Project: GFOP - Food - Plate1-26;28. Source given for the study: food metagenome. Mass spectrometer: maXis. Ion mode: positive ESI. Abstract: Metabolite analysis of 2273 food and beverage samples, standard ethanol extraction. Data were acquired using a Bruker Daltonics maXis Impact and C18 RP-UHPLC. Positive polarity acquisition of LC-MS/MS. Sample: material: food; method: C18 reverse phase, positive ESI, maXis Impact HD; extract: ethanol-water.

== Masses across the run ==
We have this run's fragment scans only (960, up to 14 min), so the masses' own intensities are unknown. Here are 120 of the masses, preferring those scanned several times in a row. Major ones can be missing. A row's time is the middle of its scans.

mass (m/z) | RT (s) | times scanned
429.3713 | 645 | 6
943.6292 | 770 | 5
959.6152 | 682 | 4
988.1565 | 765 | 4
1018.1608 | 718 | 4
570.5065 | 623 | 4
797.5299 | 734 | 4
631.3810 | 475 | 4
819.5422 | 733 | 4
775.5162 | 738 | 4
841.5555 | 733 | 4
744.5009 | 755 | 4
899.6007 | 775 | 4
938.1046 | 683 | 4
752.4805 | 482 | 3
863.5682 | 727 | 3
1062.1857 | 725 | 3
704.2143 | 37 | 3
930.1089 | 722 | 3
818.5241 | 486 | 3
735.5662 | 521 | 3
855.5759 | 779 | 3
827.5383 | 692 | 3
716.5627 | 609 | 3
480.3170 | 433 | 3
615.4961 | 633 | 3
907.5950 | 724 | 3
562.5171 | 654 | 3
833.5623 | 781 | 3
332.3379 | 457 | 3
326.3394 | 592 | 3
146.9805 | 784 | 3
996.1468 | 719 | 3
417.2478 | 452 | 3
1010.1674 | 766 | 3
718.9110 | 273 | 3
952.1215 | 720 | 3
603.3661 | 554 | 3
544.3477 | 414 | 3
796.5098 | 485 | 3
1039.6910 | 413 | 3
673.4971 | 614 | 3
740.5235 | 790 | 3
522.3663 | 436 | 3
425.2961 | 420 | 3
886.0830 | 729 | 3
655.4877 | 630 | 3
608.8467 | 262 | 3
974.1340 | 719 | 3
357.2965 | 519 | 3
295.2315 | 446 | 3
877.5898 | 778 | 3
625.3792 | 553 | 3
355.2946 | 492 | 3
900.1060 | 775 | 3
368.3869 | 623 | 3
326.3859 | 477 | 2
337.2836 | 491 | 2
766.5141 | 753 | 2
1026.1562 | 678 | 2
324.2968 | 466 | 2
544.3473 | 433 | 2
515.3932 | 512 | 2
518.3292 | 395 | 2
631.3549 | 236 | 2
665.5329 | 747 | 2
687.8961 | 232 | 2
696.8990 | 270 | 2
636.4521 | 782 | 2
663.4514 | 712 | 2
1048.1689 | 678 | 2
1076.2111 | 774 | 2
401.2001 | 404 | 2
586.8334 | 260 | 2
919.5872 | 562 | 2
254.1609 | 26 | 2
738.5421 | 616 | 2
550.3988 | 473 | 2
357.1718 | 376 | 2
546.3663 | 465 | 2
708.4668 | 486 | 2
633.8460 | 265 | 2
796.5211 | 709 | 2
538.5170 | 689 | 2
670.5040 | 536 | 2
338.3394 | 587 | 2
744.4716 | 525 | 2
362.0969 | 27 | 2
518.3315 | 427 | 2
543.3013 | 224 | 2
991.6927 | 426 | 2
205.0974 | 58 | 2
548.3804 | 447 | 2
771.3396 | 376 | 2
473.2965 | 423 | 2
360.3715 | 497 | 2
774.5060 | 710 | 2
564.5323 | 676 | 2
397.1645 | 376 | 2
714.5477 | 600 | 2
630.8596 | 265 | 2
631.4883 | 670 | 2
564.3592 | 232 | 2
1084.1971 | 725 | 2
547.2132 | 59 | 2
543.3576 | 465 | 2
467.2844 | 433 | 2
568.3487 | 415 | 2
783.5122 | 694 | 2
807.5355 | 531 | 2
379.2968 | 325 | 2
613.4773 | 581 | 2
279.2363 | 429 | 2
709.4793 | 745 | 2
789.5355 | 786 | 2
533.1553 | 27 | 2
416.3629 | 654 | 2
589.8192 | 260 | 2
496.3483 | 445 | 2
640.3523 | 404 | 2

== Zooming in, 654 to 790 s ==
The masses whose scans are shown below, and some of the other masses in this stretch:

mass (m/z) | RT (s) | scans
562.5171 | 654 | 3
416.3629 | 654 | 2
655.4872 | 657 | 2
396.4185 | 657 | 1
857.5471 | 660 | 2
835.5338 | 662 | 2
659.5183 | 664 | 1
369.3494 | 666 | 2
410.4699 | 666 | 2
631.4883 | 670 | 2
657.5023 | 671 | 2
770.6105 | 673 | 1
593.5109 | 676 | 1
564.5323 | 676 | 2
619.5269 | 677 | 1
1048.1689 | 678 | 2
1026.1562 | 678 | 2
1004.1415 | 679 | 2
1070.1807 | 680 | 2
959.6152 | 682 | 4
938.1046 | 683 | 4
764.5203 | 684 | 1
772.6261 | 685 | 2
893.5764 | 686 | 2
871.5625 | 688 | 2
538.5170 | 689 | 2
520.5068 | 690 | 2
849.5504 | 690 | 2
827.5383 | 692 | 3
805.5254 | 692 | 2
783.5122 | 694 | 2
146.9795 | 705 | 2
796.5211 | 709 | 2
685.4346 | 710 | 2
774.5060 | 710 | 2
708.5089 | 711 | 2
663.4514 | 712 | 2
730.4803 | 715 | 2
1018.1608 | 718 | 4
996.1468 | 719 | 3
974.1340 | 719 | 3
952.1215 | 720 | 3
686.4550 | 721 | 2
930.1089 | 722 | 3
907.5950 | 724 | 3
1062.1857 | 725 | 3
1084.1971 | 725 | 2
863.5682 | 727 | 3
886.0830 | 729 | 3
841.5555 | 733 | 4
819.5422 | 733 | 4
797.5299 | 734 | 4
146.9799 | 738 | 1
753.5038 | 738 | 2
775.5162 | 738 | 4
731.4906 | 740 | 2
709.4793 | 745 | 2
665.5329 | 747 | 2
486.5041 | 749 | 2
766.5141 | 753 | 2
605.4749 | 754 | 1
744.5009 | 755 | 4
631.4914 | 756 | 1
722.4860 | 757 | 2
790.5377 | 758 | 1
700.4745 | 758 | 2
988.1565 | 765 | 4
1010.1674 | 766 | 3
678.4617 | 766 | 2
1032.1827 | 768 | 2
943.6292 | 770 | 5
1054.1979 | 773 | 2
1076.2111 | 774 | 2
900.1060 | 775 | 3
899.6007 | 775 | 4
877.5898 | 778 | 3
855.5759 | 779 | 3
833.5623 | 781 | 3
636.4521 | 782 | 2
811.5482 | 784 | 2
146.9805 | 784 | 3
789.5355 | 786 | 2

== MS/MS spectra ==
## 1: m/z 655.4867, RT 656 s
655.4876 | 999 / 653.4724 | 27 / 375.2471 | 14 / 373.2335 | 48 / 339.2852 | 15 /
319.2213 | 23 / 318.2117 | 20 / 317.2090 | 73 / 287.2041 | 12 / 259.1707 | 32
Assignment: Best ion formula, uncertain: C39H68NaO6+.
Fragment ions: 655.4876 C39H68NaO6+ precursor; 373.2335 C21H34NaO4+; 339.2852 C19H40NaO3+; 259.1707 C17H23O2+

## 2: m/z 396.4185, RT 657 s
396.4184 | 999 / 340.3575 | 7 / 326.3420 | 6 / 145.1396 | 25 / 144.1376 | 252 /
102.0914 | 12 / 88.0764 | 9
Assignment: Composition C26H54NO+; not identified further.
Fragment ions: 396.4184 C26H54NO+ precursor; 144.1376 C8H18NO+; 102.0914 C5H12NO+
Candidates for C26H53NO [M+H]+, with the chance of each: N-octadecyloctanamide, CCCCCCCCCCCCCCCCCCNC(=O)CCCCCCC, p=0.13; CCCCCCCCCCCCCCCCCCNC(=O)C(CCC)CCC (in silico), p=0.04; none of these, p=0.83

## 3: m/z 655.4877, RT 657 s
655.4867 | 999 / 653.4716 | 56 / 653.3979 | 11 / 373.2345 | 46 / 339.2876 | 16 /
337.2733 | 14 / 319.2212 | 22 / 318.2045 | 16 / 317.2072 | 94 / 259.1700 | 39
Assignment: Best ion formula, uncertain: C39H68NaO6+.
Fragment ions: 655.4867 C39H68NaO6+ precursor; 373.2345 C21H34NaO4+; 317.2072 C18H30NaO3+; 259.1700 C17H23O2+

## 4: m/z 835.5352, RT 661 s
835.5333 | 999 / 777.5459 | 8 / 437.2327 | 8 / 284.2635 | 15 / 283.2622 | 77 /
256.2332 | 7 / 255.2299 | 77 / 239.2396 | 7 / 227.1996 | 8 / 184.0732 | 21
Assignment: Best ion formula, uncertain: C43H80O13P+. A better scan would help confirm this.
Fragment ions: 835.5333 C43H80O13P+ precursor; 283.2622 C18H35O2+; 227.1996 C14H27O2+

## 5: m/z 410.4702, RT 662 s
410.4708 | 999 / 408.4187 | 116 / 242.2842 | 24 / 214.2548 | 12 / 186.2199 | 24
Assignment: Best ion formula, uncertain: C28H60N+. A better scan would help confirm this.

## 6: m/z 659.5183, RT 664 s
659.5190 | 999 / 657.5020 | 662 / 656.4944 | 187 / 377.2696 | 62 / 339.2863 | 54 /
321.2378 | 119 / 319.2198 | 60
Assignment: Composition C39H72NaO6+; not identified further.

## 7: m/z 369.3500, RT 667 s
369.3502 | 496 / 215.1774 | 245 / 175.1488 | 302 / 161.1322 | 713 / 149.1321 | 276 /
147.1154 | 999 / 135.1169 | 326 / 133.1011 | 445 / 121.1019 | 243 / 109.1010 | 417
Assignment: Tentatively Cholesterol, CC(C)CCCC(C)C1CCC2C3CC=C4CC(O)CCC4(C)C3CCC12C (C27H46O, [M+H-H2O]+).
Fragment ions: 369.3502 C27H45+ precursor; 175.1488 C13H19+ (C14H26 lost); 161.1322 C12H17+; 149.1321 C11H17+; 135.1169 C10H15+; 133.1011 C10H13+; 121.1019 C9H13+; 109.1010 C8H13+
Candidates for C27H46O [M+H-H2O]+, with the chance of each: Cholesterol, CC(C)CCCC(C)C1CCC2C3CC=C4CC(O)CCC4(C)C3CCC12C, p=0.59; none of these, p=0.41

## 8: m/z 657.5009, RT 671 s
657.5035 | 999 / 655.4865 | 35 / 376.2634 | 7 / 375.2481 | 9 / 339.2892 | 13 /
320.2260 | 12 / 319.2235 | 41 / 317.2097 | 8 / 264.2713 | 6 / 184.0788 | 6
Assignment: Best ion formula, uncertain: C39H70NaO6+.
Fragment ions: 657.5035 C39H70NaO6+ precursor; 375.2481 C21H36NaO4+; 319.2235 C18H32NaO3+

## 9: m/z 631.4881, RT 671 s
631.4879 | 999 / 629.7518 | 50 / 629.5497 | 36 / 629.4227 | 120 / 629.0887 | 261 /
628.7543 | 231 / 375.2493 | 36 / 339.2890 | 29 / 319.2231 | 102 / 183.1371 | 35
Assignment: Best ion formula, uncertain: C37H68NaO6+.

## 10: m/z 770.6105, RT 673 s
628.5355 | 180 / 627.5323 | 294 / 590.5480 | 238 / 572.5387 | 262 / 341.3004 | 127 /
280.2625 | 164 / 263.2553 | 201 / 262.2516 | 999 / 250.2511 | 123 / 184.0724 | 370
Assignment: Neutral losses: C6H12O6 to 590.5480.

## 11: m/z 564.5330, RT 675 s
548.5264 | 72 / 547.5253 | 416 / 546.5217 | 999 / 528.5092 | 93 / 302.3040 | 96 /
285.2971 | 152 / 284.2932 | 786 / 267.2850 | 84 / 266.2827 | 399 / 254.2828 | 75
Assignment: C36H70NO3+; most likely C36H69NO3 as [M+H]+. No structure assigned.
Fragment ions: 546.5217 C36H68NO2+ (H2O lost); 302.3040 C18H40NO2+; 284.2932 C18H38NO+; 266.2827 C18H36N+; 254.2828 C17H36N+

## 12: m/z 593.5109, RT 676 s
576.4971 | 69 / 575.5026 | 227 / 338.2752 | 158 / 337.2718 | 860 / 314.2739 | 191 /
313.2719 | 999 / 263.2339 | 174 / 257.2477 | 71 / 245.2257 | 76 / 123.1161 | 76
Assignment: Best ion formula, uncertain: C37H69O5+.
Fragment ions: 575.5026 C37H67O4+ (H2O lost); 337.2718 C21H37O3+; 313.2719 C19H37O3+; 257.2477 C16H33O2+; 245.2257 C18H29+; 123.1161 C9H15+

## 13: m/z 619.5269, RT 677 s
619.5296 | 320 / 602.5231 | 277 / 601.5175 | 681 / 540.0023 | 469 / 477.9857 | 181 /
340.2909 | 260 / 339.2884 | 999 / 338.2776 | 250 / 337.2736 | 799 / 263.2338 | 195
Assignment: C39H71O5+; most likely C39H70O5 as [M+H]+. No structure assigned. Likely class: Glycerolipids. A better scan would help confirm this.
Fragment ions: 619.5296 C39H71O5+ precursor; 601.5175 C39H69O4+ (H2O lost); 339.2884 C21H39O3+; 337.2736 C21H37O3+

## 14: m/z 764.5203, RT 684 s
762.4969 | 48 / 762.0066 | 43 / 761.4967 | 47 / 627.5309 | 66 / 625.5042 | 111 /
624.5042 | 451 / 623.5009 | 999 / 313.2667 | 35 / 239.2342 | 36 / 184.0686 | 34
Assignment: PE 38:6, C43H74NO8P, [M+H]+; phosphatidylethanolamine by its class-specific fragments. Only the total of carbons and double bonds is known.

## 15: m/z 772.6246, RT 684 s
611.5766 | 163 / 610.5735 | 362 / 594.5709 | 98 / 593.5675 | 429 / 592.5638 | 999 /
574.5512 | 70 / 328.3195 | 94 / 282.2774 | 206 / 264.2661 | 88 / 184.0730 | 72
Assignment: C44H86NO9+; most likely C44H85NO9 as [M+H]+. No structure assigned.
Fragment ions: 610.5735 C38H76NO4+ (C6H10O5 lost); 592.5638 C38H74NO3+ (C6H12O6 lost); 328.3195 C20H42NO2+; 282.2774 C18H36NO+

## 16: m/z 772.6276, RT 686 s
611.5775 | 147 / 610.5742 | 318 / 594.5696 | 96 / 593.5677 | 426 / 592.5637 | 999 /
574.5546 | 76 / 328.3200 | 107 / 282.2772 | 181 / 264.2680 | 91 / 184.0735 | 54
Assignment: C44H86NO9+; most likely C44H85NO9 as [M+H]+. No structure assigned.
Fragment ions: 610.5742 C38H76NO4+ (C6H10O5 lost); 592.5637 C38H74NO3+ (C6H12O6 lost); 574.5546 C38H72NO2+ (C6H14O7 lost); 328.3200 C20H42NO2+; 282.2772 C18H36NO+; 264.2680 C18H34N+

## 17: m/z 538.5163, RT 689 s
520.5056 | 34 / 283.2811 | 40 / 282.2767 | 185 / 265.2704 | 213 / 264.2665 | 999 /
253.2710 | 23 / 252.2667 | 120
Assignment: Composition C34H68NO3+; not identified further. A better scan would help confirm this.

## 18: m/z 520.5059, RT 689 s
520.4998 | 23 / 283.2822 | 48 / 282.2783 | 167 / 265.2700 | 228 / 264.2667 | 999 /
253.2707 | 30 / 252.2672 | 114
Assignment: C34H67NO3, seen as [M+H-H2O]+: Cer 18:1;O2/16:0. Double-bond positions are not determined.
Fragment ions: 282.2783 C18H36NO+; 264.2667 C18H34N+; 252.2672 C17H34N+

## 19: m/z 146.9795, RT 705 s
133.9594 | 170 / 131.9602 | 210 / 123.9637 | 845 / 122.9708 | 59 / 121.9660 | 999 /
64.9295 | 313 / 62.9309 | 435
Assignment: Reads as inorganic or metal-containing ion.

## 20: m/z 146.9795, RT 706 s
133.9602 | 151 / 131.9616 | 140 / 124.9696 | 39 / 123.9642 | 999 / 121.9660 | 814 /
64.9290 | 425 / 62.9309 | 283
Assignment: Reads as inorganic or metal-containing ion.

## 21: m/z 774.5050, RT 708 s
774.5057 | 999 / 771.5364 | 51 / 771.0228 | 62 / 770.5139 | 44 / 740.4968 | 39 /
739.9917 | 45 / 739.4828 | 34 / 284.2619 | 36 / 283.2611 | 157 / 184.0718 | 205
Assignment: Best ion formula, uncertain: C44H73NO8P+.

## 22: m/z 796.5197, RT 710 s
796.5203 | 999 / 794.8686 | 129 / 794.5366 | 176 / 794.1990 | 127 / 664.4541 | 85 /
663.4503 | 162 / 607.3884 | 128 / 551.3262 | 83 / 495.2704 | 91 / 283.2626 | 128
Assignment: Unknown.

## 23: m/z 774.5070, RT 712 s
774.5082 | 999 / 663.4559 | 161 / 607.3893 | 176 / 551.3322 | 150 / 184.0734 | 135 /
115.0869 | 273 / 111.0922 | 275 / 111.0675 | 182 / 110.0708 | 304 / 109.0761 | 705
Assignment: Best ion formula, uncertain: C44H73NO8P+. A better scan would help confirm this.

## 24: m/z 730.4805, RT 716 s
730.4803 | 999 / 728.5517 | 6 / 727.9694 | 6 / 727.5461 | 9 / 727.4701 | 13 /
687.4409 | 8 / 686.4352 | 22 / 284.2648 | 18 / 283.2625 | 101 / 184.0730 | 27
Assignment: Formula candidates: C42H69NO7P+ 0.11.

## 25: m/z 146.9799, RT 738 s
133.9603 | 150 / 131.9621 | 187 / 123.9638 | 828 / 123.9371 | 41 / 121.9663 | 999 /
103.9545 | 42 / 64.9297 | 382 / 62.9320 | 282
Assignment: Reads as inorganic or metal-containing ion.

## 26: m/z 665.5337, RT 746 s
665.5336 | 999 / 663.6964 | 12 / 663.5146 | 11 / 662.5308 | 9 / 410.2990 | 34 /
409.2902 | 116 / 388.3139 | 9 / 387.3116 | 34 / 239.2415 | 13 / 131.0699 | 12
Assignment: Formula candidates: C38H74NaO7+ 0.17.

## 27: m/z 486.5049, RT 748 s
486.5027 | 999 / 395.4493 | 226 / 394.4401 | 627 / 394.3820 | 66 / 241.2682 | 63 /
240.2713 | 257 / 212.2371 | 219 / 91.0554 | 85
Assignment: C34H64N+; most likely C34H64N as [M]+. No structure assigned.
Fragment ions: 486.5027 C34H64N+ precursor; 394.4401 C27H56N+ (C7H8 lost); 212.2371 C14H30N+; 91.0554 C7H7+
Candidates for C34H64N [M]+, with the chance of each: CCCCCCCCCCCCCC[N+](C)(CCCCCCCCCCCC)Cc1ccccc1 (in silico), p=0.17; benzyl-methyl-di(tridecyl)azanium, CCCCCCCCCCCCC[N+](C)(CCCCCCCCCCCCC)Cc1ccccc1, p=0.06; none of these, p=0.77

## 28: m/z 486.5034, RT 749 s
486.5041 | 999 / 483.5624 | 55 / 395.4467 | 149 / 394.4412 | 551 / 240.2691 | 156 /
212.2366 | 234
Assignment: C34H64N+; most likely C34H64N as [M]+. No structure assigned.
Fragment ions: 486.5041 C34H64N+ precursor; 394.4412 C27H56N+ (C7H8 lost); 240.2691 C16H34N+; 212.2366 C14H30N+
Candidates for C34H64N [M]+, with the chance of each: benzyl-methyl-di(tridecyl)azanium, CCCCCCCCCCCCC[N+](C)(CCCCCCCCCCCCC)Cc1ccccc1, p=0.20; CCCCCCCCCCCCCC[N+](C)(CCCCCCCCCCCC)Cc1ccccc1 (in silico), p=0.15; none of these, p=0.65

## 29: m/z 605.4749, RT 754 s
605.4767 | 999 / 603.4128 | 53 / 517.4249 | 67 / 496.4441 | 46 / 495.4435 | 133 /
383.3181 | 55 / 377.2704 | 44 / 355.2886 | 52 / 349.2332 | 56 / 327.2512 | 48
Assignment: Best ion formula, uncertain: C35H66NaO6+.
Fragment ions: 605.4767 C35H66NaO6+ precursor; 495.4435 C31H59O4+ (C4H7NaO2 lost); 383.3181 C23H43O4+; 349.2332 C19H34NaO4+

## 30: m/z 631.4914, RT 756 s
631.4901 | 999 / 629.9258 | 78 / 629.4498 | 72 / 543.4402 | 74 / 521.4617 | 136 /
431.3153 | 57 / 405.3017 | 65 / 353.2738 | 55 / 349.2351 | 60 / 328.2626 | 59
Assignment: Composition C37H68NaO6+; not identified further. A better scan would help confirm this.

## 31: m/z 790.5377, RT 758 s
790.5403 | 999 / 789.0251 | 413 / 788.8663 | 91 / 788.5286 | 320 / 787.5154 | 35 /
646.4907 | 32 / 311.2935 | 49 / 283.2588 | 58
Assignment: Best ion formula, uncertain: C45H77NO8P+. A better scan would help confirm this.

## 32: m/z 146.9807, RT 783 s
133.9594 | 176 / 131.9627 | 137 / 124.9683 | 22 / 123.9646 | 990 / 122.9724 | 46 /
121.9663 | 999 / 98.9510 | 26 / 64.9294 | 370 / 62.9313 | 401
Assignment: Reads as inorganic or metal-containing ion.

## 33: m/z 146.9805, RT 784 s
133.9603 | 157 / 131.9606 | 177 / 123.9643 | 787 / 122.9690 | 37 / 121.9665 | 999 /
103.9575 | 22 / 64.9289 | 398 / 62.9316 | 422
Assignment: Reads as inorganic or metal-containing ion.

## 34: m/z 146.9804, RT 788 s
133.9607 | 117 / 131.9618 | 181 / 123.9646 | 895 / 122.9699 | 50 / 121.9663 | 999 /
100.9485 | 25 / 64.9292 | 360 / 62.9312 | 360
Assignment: Reads as inorganic or metal-containing ion.

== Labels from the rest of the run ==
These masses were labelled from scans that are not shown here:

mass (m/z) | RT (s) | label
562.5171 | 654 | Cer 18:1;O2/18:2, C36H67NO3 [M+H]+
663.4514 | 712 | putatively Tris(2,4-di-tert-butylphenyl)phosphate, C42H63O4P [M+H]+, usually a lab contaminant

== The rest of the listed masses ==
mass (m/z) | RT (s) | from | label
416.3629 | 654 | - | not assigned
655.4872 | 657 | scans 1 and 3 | tentatively C39H68NaO6+
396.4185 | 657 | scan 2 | C26H54NO+
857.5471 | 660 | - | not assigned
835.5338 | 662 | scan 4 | tentatively C43H80O13P+
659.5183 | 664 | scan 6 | probably C39H72NaO6+
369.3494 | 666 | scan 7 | tentatively Cholesterol, C27H46O [M+H-H2O]+
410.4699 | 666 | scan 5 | tentatively C28H60N+
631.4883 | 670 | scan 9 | tentatively C37H68NaO6+
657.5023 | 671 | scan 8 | tentatively C39H70NaO6+
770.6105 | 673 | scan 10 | not assigned
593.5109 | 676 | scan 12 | tentatively C37H69O5+
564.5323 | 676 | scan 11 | probably C36H69NO3 [M+H]+
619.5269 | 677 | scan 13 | probably C39H70O5 [M+H]+
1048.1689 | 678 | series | likely a PEG-type polymer or detergent, one of a series with steps of C2H4O
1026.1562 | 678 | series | likely a PEG-type polymer or detergent, one of a series with steps of C2H4O
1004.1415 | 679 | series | likely a PEG-type polymer or detergent, one of a series with steps of C2H4O
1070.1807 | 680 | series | likely a PEG-type polymer or detergent, one of a series with steps of C2H4O
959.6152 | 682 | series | likely a PEG-type polymer or detergent, one of a series with steps of C2H4O
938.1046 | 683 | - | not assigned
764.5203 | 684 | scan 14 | PE 38:6, C43H74NO8P [M+H]+
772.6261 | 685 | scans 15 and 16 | probably C44H85NO9 [M+H]+
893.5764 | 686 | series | likely a PEG-type polymer or detergent, one of a series with steps of C2H4O
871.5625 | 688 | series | likely a PEG-type polymer or detergent, one of a series with steps of C2H4O
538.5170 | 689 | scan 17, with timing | probably [M+H]+ of the molecule that gives 520.5068 (putatively Cer 18:1;O2/16:0)
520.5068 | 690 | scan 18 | putatively Cer 18:1;O2/16:0, C34H67NO3 [M+H-H2O]+
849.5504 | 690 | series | likely a PEG-type polymer or detergent, one of a series with steps of C2H4O
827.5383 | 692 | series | likely a PEG-type polymer or detergent, one of a series with steps of C2H4O
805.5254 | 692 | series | likely a PEG-type polymer or detergent, one of a series with steps of C2H4O
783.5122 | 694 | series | likely a PEG-type polymer or detergent, one of a series with steps of C2H4O
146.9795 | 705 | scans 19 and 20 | probably an inorganic or metal-containing ion
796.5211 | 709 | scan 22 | not assigned
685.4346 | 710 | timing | probably [M+Na]+ of the molecule that gives 663.4514 (putatively Tris(2,4-di-tert-butylphenyl)phosphate), usually a lab contaminant
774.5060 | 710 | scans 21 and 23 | tentatively C44H73NO8P+
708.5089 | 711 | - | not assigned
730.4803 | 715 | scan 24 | not assigned
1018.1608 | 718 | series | likely a PEG-type polymer or detergent, one of a series with steps of C2H4O
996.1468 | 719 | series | likely a PEG-type polymer or detergent, one of a series with steps of C2H4O
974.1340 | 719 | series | likely a PEG-type polymer or detergent, one of a series with steps of C2H4O
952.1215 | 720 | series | likely a PEG-type polymer or detergent, one of a series with steps of C2H4O
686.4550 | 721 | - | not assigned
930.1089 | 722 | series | likely a PEG-type polymer or detergent, one of a series with steps of C2H4O
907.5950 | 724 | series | likely a PEG-type polymer or detergent, one of a series with steps of C2H4O
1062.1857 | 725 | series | likely a PEG-type polymer or detergent, one of a series with steps of C2H4O
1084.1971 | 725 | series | likely a PEG-type polymer or detergent, one of a series with steps of C2H4O
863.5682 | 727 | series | likely a PEG-type polymer or detergent, one of a series with steps of C2H4O
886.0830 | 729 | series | likely a PEG-type polymer or detergent, one of a series with steps of C2H4O
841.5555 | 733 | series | likely a PEG-type polymer or detergent, one of a series with steps of C2H4O
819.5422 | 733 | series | likely a PEG-type polymer or detergent, one of a series with steps of C2H4O
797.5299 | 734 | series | likely a PEG-type polymer or detergent, one of a series with steps of C2H4O
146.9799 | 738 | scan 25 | probably an inorganic or metal-containing ion
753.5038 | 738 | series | likely a PEG-type polymer or detergent, one of a series with steps of C2H4O
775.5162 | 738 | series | likely a PEG-type polymer or detergent, one of a series with steps of C2H4O
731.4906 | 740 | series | likely a PEG-type polymer or detergent, one of a series with steps of C2H4O
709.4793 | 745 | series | likely a PEG-type polymer or detergent, one of a series with steps of C2H4O
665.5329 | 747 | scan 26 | not assigned
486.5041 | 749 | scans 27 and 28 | probably C34H64N [M]+
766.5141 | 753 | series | likely a PEG-type polymer or detergent, one of a series with steps of C2H4O
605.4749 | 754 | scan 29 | tentatively C35H66NaO6+
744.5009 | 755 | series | likely a PEG-type polymer or detergent, one of a series with steps of C2H4O
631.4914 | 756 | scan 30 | probably C37H68NaO6+
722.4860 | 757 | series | likely a PEG-type polymer or detergent, one of a series with steps of C2H4O
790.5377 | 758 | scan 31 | tentatively C45H77NO8P+
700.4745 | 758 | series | likely a PEG-type polymer or detergent, one of a series with steps of C2H4O
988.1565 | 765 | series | likely a PEG-type polymer or detergent, one of a series with steps of C2H4O
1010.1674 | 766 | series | likely a PEG-type polymer or detergent, one of a series with steps of C2H4O
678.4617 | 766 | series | likely a PEG-type polymer or detergent, one of a series with steps of C2H4O
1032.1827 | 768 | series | likely a PEG-type polymer or detergent, one of a series with steps of C2H4O
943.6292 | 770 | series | likely a PEG-type polymer or detergent, one of a series with steps of C2H4O
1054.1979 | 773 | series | likely a PEG-type polymer or detergent, one of a series with steps of C2H4O
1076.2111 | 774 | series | likely a PEG-type polymer or detergent, one of a series with steps of C2H4O
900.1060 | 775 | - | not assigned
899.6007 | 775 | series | likely a PEG-type polymer or detergent, one of a series with steps of C2H4O
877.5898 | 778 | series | likely a PEG-type polymer or detergent, one of a series with steps of C2H4O
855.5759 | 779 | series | likely a PEG-type polymer or detergent, one of a series with steps of C2H4O
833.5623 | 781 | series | likely a PEG-type polymer or detergent, one of a series with steps of C2H4O
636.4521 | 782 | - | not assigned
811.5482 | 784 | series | likely a PEG-type polymer or detergent, one of a series with steps of C2H4O
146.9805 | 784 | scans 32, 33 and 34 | probably an inorganic or metal-containing ion
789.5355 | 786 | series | likely a PEG-type polymer or detergent, one of a series with steps of C2H4O

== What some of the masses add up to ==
- At 690 s, 2 masses probably come from one molecule, putatively Cer 18:1;O2/16:0 (C34H67NO3): 520.5068 [M+H-H2O]+ and 538.5170 [M+H]+.
- At 712 s, 2 masses probably come from one molecule, putatively Tris(2,4-di-tert-butylphenyl)phosphate (C42H63O4P), usually a lab contaminant: 663.4514 [M+H]+ and 685.4346 [M+Na]+.